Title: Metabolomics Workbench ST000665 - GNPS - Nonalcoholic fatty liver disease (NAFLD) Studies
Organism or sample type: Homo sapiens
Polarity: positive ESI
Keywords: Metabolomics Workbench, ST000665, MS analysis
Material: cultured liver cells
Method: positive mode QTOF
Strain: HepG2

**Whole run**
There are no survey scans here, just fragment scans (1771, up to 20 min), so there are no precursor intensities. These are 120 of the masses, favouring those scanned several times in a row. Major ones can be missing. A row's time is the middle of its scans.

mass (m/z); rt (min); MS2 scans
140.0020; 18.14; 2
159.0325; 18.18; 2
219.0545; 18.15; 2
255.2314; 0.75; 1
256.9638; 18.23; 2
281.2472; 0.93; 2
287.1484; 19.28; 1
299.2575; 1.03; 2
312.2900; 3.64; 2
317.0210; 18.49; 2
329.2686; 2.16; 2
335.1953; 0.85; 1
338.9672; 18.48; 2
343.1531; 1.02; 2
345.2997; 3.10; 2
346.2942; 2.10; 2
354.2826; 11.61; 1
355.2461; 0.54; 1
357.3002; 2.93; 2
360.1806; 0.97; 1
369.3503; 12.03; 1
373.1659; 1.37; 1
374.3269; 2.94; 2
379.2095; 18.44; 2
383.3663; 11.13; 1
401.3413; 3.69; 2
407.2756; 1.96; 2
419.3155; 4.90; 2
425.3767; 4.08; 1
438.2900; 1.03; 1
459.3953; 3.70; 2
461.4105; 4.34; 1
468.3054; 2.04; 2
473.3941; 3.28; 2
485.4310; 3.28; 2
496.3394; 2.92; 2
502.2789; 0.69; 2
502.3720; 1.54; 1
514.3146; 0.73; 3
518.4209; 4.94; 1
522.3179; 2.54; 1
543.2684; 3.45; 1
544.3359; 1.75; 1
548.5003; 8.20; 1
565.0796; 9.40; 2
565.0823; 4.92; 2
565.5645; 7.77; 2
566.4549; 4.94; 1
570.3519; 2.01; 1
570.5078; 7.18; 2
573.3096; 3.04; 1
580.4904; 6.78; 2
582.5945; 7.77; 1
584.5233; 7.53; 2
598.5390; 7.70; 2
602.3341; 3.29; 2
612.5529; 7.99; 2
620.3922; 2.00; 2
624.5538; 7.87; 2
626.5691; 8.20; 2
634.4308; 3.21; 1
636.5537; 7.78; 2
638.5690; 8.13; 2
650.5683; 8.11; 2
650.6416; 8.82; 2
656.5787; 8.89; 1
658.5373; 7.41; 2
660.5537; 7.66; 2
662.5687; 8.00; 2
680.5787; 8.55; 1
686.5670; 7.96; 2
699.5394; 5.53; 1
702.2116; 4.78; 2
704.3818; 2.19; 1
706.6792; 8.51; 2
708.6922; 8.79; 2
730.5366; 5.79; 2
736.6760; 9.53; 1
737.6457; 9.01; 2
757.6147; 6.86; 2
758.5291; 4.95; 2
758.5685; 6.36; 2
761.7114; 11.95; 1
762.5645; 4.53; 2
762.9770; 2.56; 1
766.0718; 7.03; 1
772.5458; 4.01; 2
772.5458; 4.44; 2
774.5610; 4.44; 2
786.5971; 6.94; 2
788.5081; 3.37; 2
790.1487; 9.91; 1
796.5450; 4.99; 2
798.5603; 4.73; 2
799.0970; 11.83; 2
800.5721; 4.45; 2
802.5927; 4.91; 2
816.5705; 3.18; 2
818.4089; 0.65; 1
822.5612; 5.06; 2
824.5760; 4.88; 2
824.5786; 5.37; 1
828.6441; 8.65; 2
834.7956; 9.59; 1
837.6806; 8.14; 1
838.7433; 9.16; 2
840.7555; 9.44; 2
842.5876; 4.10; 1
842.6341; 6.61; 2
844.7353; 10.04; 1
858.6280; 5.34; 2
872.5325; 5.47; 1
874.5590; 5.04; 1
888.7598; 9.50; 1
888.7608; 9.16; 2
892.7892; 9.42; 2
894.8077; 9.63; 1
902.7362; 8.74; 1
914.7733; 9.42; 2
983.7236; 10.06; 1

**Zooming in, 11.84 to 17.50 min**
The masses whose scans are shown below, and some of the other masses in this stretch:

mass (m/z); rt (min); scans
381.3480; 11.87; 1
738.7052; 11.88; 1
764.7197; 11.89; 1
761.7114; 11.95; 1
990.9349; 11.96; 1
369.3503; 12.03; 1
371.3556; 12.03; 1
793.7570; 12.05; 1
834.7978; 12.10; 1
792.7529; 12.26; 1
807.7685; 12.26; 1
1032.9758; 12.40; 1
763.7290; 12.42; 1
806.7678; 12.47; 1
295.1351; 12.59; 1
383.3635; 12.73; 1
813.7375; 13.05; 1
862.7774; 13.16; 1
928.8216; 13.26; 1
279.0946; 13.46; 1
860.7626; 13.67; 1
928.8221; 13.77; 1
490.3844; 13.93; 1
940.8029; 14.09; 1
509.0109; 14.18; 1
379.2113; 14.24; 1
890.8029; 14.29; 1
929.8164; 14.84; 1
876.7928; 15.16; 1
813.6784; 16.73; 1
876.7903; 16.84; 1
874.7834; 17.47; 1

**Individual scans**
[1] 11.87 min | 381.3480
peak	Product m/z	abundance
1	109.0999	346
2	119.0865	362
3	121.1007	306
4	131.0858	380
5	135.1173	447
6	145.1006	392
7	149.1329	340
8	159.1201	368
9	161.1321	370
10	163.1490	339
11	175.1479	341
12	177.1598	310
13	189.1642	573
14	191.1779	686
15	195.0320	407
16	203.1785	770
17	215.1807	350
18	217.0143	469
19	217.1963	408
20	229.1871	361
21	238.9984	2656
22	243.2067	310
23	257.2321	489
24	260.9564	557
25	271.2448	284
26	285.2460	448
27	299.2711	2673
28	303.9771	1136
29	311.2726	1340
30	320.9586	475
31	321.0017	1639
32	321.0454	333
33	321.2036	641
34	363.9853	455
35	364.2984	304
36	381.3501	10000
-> Low-mass fragments fit 163.1490 C12H19+, 149.1329 C11H17+, 135.1173 C10H15+, 131.0858 C10H11+, 119.0865 C9H11+.

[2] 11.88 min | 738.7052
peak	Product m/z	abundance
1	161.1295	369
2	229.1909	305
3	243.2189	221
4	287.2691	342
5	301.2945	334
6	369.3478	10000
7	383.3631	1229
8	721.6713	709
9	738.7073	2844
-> Composition C50H92NO2+; not identified further. A better scan would help confirm this. Much of the strong signal is not assigned to this ion.

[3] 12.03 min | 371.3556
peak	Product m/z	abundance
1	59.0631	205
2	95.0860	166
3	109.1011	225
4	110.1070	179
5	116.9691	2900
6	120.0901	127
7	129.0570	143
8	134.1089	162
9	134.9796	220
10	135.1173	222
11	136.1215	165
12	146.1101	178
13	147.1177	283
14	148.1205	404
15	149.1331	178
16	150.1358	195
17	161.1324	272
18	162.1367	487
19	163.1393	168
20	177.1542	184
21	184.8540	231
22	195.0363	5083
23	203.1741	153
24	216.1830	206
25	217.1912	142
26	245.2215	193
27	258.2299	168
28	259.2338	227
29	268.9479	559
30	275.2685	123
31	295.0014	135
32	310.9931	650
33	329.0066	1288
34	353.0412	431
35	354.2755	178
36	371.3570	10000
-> Ion formula probably C27H45+. What was isolated is the M+2 isotope of that ion.

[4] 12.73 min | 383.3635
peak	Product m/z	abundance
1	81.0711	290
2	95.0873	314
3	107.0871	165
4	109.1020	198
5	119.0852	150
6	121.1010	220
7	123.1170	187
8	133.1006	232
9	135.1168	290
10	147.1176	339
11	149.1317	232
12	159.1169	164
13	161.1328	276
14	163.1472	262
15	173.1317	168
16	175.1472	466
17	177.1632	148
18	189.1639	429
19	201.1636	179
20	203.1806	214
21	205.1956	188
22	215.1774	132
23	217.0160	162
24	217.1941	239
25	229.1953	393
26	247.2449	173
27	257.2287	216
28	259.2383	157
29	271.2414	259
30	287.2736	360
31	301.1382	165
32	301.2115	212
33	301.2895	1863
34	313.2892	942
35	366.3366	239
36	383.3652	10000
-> Composition C28H47+; not identified further.
Assigned peaks: 81.0711 C6H9+; 107.0871 C8H11+; 109.1020 C8H13+; 119.0852 C9H11+; 121.1010 C9H13+; 123.1170 C9H15+; 133.1006 C10H13+; 135.1168 C10H15+; 147.1176 C11H15+; 149.1317 C11H17+; 159.1169 C12H15+; 161.1328 C12H17+; 163.1472 C12H19+; 173.1317 C13H17+; 175.1472 C13H19+; 177.1632 C13H21+; 189.1639 C14H21+ (loss of C14H26); 201.1636 C15H21+ (loss of C13H26); 203.1806 C15H23+ (loss of C13H24); 205.1956 C15H25+ (loss of C13H22); 217.1941 C16H25+ (loss of C12H22); 229.1953 C17H25+ (loss of C11H22); 257.2287 C19H29+ (loss of C9H18); 271.2414 C20H31+ (loss of C8H16); 287.2736 C21H35+ (loss of C7H12); 301.2895 C22H37+ (loss of C6H10); 313.2892 C23H37+ (loss of C5H10); 383.3652 C28H47+ (precursor)

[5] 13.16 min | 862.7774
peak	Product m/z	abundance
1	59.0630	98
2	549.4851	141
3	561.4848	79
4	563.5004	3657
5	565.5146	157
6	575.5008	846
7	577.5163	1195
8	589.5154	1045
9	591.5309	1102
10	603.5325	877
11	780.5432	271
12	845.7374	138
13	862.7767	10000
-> triacylglycerol; TG 51:2; C54H100O6; [M+NH4]+.
Assigned peaks: 563.5004 C36H67O4+; 575.5008 C37H67O4+; 577.5163 C37H69O4+; 589.5154 C38H69O4+; 591.5309 C38H71O4+; 603.5325 C39H71O4+

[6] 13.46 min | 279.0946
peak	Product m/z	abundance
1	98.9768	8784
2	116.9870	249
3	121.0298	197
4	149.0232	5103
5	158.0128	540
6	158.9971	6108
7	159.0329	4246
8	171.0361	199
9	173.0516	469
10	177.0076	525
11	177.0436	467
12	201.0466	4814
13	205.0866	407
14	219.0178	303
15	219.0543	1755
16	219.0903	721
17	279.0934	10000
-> Composition C18H16OP+; not identified further. Much of the strong signal is not assigned to this ion.

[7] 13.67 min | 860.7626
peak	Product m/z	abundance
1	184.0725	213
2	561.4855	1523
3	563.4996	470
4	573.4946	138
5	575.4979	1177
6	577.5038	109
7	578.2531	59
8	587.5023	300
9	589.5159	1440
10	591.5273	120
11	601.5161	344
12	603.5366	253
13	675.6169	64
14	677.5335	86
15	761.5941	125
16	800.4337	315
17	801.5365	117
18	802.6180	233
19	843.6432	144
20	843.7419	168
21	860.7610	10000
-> triacylglycerol; TG 51:3; C54H98O6; [M+NH4]+.
Assigned peaks: 561.4855 C36H65O4+; 563.4996 C36H67O4+; 587.5023 C38H67O4+; 589.5159 C38H69O4+; 601.5161 C39H69O4+; 603.5366 C39H71O4+; 843.7419 C54H99O6+ (loss of NH3)

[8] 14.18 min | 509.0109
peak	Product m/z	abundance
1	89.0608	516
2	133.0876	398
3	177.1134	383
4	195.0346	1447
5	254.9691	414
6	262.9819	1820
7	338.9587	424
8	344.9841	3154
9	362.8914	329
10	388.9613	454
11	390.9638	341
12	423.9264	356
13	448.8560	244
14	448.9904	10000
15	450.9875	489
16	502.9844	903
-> Neutral losses: C2H4O2 to 448.9904. Low-mass fragments fit 89.0608 C4H9O2+.

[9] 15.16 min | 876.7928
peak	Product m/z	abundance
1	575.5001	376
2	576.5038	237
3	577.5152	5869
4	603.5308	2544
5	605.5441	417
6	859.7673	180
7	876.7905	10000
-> Lipid: TG 52:2 (C55H102O6, [M+NH4]+).
Assigned peaks: 575.5001 C37H67O4+; 576.5038 C36H66NO4+; 577.5152 C37H69O4+; 603.5308 C39H71O4+

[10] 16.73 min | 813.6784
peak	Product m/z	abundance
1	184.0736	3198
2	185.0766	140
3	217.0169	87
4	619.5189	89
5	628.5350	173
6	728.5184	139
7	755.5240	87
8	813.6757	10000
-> Fragments are those of a sphingomyelin. Mass fits SM 42:2;O2, C47H93N2O6P, as [M+H]+.
Assigned peaks: 184.0736 C5H15NO4P+

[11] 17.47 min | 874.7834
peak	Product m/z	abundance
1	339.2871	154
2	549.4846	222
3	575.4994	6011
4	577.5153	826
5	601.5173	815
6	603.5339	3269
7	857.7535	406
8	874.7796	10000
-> Level 3: TG 52:3 | C55H100O6 | [M+NH4]+.
Assigned peaks: 577.5153 C37H69O4+; 601.5173 C39H69O4+; 603.5339 C39H71O4+; 857.7535 C55H101O6+ (loss of NH3); 874.7796 C55H104NO6+ (precursor)

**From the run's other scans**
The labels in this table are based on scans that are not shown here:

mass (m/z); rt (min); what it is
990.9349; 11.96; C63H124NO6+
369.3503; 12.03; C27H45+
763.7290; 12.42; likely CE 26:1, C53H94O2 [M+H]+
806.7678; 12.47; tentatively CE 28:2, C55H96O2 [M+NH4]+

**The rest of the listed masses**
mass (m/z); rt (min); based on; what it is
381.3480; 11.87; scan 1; not assigned
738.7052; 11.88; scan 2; probably C50H92NO2+ (the spectrum may be mixed)
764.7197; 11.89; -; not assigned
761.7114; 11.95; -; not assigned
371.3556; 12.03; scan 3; perhaps an isotope peak of C27H45+
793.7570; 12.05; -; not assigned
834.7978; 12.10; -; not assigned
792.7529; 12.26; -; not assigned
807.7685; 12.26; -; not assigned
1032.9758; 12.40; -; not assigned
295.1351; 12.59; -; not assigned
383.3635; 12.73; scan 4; C28H47+
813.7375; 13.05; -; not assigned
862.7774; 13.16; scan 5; TG 51:2, C54H100O6 [M+NH4]+
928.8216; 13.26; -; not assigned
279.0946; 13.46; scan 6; probably C18H16OP+ (the spectrum may be mixed)
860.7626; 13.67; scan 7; TG 51:3, C54H98O6 [M+NH4]+
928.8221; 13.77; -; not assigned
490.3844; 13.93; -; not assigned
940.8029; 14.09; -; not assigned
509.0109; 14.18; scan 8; not assigned
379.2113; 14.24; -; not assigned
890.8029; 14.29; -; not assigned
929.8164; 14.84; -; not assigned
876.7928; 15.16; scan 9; TG 52:2, C55H102O6 [M+NH4]+
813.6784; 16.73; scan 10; SM 42:2;O2, C47H93N2O6P [M+H]+
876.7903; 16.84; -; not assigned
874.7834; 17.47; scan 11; TG 52:3, C55H100O6 [M+NH4]+